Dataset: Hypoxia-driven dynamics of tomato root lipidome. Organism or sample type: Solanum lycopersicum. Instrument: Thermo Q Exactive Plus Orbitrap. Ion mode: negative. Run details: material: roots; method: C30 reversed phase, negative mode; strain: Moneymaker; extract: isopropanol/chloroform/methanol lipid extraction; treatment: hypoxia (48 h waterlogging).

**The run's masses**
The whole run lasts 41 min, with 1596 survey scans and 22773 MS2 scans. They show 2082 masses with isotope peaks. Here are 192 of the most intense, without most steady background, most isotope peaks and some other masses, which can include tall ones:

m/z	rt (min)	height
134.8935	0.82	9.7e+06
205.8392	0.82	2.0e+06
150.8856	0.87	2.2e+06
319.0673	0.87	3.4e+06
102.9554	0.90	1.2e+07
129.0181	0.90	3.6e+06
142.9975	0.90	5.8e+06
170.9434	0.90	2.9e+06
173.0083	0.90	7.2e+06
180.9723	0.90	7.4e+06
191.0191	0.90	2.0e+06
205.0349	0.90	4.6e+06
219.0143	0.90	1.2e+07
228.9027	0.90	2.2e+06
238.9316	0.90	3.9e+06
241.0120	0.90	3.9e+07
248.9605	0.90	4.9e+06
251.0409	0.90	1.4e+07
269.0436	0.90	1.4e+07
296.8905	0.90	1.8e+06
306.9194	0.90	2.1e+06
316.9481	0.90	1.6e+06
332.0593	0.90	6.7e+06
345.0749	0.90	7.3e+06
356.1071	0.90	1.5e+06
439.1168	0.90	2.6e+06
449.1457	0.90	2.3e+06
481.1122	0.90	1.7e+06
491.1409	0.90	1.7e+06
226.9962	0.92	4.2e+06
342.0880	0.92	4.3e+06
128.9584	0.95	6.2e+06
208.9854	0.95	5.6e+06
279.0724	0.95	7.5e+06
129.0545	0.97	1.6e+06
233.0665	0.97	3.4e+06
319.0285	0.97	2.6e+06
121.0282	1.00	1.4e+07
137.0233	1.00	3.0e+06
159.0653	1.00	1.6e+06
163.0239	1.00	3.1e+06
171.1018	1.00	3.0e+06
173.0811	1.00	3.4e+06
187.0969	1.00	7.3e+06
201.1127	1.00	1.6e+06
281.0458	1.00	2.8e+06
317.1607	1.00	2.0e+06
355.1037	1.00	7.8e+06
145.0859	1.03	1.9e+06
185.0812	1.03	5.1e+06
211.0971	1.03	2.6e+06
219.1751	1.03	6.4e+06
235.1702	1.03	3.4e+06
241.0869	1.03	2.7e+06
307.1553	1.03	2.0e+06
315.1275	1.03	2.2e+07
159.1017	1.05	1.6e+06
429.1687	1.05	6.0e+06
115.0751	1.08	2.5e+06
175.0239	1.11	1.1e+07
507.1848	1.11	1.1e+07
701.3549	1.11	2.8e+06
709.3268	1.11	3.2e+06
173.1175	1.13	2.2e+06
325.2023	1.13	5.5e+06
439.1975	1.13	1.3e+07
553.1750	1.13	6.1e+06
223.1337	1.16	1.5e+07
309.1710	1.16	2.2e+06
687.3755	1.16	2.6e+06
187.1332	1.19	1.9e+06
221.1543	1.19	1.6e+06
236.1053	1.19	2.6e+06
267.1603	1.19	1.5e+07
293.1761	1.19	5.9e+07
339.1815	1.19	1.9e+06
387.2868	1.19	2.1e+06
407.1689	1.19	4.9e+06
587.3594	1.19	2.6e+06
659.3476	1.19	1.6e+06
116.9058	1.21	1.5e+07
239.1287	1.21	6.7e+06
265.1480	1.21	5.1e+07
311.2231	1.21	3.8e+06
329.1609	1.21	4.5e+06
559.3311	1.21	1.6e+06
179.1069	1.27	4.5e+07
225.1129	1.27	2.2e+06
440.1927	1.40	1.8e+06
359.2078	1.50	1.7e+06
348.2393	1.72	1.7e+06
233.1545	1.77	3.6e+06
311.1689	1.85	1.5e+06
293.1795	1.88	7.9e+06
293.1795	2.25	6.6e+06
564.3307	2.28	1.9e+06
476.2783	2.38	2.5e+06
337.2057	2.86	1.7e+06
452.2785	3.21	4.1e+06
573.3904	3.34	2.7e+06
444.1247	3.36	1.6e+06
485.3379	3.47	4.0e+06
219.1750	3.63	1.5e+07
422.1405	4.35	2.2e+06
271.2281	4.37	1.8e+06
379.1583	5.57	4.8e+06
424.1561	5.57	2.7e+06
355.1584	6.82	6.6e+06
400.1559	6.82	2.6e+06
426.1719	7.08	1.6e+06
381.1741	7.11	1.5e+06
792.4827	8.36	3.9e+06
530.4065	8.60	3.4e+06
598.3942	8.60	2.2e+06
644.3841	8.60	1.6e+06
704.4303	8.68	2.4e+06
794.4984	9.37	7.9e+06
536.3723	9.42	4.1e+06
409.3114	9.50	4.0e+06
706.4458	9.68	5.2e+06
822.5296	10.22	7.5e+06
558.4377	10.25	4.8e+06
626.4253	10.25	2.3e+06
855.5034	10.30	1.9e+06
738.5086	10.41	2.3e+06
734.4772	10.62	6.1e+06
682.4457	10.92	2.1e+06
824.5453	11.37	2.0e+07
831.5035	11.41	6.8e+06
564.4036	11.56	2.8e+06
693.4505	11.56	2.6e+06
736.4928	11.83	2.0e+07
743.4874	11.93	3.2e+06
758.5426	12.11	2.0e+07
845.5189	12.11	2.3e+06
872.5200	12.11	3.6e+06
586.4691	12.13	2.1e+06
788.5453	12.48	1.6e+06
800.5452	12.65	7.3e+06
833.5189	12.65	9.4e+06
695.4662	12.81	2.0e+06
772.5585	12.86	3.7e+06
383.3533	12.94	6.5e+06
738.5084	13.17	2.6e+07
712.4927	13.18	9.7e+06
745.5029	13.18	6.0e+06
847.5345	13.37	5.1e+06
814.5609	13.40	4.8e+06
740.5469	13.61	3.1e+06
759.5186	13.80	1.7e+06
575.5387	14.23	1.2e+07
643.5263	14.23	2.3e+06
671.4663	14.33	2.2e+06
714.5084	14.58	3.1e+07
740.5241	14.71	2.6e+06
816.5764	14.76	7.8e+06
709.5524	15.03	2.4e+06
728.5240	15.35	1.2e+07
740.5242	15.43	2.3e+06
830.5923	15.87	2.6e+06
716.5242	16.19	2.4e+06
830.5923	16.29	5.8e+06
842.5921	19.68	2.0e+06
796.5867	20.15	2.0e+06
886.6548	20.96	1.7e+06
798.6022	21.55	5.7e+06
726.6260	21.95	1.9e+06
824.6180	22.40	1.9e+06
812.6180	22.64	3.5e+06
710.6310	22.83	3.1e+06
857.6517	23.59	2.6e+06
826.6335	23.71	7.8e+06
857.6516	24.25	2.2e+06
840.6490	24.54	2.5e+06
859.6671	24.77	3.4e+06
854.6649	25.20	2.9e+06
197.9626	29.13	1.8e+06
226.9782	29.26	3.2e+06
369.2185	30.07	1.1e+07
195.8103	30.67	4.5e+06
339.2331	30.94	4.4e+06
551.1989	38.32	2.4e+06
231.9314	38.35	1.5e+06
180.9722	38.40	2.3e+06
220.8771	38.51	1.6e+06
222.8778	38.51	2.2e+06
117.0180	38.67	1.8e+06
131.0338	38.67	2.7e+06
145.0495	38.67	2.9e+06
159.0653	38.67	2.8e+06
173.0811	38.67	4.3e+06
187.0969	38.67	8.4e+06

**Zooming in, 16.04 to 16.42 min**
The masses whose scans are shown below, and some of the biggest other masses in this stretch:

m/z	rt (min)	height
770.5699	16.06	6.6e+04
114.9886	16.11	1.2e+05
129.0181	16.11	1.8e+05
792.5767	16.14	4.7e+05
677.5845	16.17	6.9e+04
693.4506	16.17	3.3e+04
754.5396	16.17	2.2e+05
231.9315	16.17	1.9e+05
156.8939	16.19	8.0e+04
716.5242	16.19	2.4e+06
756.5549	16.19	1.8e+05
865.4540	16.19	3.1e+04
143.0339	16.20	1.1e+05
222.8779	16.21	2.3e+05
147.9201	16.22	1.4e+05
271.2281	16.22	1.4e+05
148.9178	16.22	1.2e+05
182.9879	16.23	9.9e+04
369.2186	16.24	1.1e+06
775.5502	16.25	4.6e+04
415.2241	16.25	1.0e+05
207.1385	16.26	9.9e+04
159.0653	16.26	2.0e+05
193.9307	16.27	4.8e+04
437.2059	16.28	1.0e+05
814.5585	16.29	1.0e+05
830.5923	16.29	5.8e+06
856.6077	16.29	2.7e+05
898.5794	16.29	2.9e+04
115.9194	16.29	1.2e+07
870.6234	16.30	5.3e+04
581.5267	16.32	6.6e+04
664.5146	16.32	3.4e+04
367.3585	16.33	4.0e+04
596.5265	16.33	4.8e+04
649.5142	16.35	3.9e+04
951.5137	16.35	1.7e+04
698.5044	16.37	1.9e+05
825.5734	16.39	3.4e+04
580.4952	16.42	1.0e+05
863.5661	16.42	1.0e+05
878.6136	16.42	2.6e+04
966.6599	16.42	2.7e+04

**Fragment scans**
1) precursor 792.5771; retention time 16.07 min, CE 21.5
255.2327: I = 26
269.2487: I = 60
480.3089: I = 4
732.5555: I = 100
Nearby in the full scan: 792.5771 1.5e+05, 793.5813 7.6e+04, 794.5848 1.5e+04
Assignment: Lipid: PC 16:0_17:0 (C41H82NO8P, [M+HCOO]-).

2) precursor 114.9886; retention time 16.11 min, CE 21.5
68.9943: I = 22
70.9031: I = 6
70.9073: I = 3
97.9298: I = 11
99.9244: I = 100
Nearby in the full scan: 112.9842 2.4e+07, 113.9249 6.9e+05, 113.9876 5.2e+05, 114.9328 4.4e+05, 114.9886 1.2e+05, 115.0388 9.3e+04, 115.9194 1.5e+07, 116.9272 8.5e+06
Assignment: Reads as inorganic or metal-containing ion. A better scan would help confirm this. The spectrum may be mixed.

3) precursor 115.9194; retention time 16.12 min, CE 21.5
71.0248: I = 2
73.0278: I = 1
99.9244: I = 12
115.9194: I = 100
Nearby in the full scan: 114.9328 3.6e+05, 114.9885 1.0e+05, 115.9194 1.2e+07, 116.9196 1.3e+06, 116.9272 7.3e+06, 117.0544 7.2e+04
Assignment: Reads as inorganic or metal-containing ion. A better scan would help confirm this.

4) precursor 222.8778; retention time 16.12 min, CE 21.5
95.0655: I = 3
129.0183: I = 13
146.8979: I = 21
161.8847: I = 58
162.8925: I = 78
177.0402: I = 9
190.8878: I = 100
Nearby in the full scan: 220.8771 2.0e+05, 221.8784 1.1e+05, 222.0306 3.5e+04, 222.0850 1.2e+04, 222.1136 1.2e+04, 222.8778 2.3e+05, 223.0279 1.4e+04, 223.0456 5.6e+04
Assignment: Reads as inorganic or metal-containing ion.

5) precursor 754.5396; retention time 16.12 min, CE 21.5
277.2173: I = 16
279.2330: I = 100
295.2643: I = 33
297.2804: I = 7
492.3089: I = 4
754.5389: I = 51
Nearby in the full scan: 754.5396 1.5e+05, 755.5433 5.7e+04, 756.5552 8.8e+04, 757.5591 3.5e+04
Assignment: phosphatidylethanolamine; PE 18:2_19:1; C42H78NO8P; [M-H]-. Double-bond positions are not determined.

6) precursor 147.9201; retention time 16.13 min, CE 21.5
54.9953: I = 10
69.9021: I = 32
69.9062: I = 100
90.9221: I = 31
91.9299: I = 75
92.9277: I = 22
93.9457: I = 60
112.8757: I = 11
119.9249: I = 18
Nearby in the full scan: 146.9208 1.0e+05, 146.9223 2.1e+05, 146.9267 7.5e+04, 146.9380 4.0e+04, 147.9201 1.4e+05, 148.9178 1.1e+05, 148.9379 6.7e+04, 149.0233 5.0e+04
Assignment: Reads as inorganic or metal-containing ion.

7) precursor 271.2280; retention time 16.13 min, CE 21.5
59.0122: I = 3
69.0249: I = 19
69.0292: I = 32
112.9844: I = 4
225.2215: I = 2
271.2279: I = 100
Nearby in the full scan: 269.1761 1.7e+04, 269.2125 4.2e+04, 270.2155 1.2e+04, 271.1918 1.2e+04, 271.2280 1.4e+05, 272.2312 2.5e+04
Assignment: Ion formula probably C16H31O3-.

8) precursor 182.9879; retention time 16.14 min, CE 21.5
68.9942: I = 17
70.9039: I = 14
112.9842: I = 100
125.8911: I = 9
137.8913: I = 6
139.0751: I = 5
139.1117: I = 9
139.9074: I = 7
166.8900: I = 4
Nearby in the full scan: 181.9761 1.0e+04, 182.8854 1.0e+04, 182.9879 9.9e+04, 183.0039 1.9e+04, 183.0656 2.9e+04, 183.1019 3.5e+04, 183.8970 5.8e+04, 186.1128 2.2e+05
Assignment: Reads as inorganic or metal-containing ion.

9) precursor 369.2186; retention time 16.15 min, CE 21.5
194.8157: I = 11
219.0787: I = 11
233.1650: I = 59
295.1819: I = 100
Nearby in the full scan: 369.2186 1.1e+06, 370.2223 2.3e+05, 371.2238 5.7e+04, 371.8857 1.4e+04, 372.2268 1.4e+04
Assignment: Ion formula probably C22H29N2O3-.

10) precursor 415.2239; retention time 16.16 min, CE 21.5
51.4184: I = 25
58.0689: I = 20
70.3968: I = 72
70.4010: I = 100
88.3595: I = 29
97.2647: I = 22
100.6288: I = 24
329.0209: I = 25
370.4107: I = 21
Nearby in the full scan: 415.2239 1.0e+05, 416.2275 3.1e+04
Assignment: Ion formula probably C23H31N2O5-. Another ion of the same compound would help confirm this. Some main peaks are unassigned, so the spectrum may be mixed.

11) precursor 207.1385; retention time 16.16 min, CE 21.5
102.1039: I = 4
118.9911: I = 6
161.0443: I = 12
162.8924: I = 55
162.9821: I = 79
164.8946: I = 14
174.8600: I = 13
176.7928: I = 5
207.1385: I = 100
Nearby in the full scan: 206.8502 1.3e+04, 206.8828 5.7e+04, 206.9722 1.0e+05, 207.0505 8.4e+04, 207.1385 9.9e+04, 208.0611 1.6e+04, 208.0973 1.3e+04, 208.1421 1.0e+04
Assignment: Reads as inorganic or metal-containing ion. The spectrum may be mixed.

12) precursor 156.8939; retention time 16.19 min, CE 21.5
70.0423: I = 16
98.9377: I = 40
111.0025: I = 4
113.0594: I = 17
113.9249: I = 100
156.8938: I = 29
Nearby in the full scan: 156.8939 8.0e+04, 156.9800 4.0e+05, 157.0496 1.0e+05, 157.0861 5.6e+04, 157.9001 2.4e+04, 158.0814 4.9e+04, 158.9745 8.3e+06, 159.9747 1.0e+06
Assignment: Reads as inorganic or metal-containing ion. The spectrum may be mixed.

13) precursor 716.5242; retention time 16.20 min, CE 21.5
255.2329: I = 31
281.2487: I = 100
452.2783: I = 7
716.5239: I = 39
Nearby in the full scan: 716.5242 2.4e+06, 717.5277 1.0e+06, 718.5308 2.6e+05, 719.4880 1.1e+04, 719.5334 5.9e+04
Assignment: Level 3: PE 16:0_18:1 | C39H76NO8P | [M-H]-.

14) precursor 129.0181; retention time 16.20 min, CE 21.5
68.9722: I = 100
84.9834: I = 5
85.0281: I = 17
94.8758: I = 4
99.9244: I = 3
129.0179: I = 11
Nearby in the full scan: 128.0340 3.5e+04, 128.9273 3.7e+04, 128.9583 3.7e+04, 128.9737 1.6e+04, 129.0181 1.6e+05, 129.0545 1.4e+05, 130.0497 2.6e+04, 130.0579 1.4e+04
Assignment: Reads as inorganic or metal-containing ion. A better scan would help confirm this. The spectrum may be mixed.

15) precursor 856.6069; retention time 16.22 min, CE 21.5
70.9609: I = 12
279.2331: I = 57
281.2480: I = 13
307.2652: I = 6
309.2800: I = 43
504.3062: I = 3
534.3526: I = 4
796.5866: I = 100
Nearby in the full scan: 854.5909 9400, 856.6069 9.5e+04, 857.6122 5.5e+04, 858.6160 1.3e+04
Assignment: PC 18:2_20:1, C46H86NO8P, [M+HCOO]-; phosphatidylcholine by its class-specific fragments. Chain lengths come from the fragments; sn-positions and double-bond positions are open.

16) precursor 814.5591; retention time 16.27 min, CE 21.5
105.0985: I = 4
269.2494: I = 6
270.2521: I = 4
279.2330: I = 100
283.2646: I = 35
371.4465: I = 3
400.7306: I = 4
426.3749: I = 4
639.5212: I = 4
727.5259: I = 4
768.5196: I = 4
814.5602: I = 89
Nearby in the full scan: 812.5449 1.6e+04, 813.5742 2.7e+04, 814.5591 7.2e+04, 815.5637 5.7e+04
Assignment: Ion formula probably C42H82NNaO10P-. Another ion of the same compound would help confirm this.

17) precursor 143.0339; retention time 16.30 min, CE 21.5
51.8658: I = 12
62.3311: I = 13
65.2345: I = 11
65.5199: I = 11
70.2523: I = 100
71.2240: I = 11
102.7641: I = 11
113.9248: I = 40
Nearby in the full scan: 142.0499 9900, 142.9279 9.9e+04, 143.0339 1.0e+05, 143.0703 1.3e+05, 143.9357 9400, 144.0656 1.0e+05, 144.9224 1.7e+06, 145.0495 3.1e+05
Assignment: Reads as inorganic or metal-containing ion. A better scan would help confirm this. The spectrum may be mixed.

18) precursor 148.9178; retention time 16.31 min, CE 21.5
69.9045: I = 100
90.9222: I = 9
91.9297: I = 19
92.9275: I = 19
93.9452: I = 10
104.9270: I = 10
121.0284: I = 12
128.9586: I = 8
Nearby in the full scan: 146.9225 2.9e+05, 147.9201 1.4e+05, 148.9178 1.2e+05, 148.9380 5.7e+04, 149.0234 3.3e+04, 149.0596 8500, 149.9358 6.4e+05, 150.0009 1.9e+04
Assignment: Reads as inorganic or metal-containing ion.

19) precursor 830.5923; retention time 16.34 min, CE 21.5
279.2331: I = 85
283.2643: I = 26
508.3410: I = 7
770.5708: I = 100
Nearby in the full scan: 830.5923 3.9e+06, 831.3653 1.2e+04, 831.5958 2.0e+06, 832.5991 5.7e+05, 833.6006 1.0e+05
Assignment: Lipid: PC 18:0_18:2 (C44H84NO8P, [M+HCOO]-). Chain lengths come from the fragments; sn-positions and double-bond positions are open.

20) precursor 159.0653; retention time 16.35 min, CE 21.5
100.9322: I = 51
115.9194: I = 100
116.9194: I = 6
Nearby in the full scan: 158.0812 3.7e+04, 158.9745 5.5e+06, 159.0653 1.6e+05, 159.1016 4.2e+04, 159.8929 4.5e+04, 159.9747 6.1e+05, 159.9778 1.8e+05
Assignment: Reads as inorganic or metal-containing ion. The spectrum may be mixed.

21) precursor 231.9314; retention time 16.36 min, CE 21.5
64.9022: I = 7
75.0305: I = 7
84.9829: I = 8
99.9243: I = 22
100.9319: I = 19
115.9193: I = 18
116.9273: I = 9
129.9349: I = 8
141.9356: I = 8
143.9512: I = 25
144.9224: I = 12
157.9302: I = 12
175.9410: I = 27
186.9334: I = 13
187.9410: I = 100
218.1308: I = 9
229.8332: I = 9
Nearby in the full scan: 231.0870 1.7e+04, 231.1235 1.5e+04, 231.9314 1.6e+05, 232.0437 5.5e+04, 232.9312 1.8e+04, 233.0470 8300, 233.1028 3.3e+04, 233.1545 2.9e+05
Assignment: Reads as inorganic or metal-containing ion.

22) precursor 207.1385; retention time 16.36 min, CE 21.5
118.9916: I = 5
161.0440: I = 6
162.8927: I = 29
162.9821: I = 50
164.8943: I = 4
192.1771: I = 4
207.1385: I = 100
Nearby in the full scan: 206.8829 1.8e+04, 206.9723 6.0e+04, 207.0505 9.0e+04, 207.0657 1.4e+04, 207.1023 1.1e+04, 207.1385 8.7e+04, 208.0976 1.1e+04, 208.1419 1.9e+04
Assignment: Reads as inorganic or metal-containing ion. The spectrum may be mixed.

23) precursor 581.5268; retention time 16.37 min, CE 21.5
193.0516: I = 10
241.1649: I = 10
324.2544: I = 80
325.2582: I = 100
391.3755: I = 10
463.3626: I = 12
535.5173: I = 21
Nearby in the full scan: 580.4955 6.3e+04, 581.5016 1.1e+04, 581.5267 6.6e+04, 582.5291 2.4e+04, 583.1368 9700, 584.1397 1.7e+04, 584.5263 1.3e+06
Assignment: Ion formula probably C35H69N2O4-. A better scan would help confirm this. Some main peaks are unassigned, so the spectrum may be mixed.

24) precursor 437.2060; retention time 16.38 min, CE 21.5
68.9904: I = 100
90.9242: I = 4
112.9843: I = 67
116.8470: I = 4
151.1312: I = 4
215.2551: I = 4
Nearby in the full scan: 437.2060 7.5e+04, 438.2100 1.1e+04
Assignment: Ion formula probably C23H30N2NaO5-. Another ion of the same compound would help confirm this. Some main peaks are unassigned, so the spectrum may be mixed.

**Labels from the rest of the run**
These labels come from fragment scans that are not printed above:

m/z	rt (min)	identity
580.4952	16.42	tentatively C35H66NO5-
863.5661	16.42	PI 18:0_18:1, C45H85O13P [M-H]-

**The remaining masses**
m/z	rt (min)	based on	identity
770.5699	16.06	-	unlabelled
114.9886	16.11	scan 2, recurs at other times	probably an inorganic or metal-containing ion (perhaps background, or a peak's tail)
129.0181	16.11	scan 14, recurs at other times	probably an inorganic or metal-containing ion (perhaps background, or a peak's tail)
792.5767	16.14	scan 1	PC 16:0_17:0, C41H82NO8P [M+HCOO]-
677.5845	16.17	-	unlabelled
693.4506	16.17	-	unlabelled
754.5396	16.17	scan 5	PE 18:2_19:1, C42H78NO8P [M-H]-
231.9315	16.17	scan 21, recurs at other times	probably an inorganic or metal-containing ion (perhaps background, or a peak's tail)
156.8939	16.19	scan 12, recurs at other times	probably an inorganic or metal-containing ion (perhaps background, or a peak's tail)
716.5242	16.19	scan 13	PE 16:0_18:1, C39H76NO8P [M-H]-
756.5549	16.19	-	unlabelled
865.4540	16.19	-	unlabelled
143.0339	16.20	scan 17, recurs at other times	probably an inorganic or metal-containing ion (perhaps background, or a peak's tail)
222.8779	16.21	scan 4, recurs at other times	probably an inorganic or metal-containing ion (perhaps background, or a peak's tail)
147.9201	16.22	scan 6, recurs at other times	probably an inorganic or metal-containing ion (perhaps background, or a peak's tail)
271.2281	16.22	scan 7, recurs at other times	tentatively C16H31O3- (perhaps background, or a peak's tail)
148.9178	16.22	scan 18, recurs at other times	probably an inorganic or metal-containing ion (perhaps background, or a peak's tail)
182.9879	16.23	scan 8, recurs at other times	probably an inorganic or metal-containing ion (perhaps background, or a peak's tail)
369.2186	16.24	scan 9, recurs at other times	tentatively C22H29N2O3- (perhaps background, or a peak's tail)
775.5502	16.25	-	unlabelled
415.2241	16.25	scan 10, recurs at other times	tentatively C23H31N2O5- (the spectrum may be mixed) (perhaps background, or a peak's tail)
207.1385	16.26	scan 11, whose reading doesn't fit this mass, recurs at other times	unlabelled (perhaps background, or a peak's tail)
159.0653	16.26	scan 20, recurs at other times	probably an inorganic or metal-containing ion (perhaps background, or a peak's tail)
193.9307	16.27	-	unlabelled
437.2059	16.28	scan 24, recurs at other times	tentatively C23H30N2NaO5- (the spectrum may be mixed) (perhaps background, or a peak's tail)
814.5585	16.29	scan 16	tentatively C42H82NNaO10P-
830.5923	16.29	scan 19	PC 18:0_18:2, C44H84NO8P [M+HCOO]-
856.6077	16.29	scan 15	PC 18:2_20:1, C46H86NO8P [M+HCOO]-
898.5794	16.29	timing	probably [M+HCOO+HCOONa]- of the molecule that gives 830.5923 (PC 18:0_18:2)
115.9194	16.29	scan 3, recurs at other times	probably an inorganic or metal-containing ion (perhaps background, or a peak's tail)
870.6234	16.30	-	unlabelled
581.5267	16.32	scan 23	tentatively C35H69N2O4- (the spectrum may be mixed)
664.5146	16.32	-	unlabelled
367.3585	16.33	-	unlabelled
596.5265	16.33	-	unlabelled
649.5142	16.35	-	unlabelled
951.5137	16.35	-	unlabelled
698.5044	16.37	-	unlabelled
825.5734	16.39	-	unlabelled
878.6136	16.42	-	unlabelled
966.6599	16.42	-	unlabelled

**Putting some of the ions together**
- At 16.29 min, 2 masses probably come from one molecule, PC 18:0_18:2 (C44H84NO8P): 830.5923 [M+HCOO]- and 898.5794 [M+HCOO+HCOONa]-.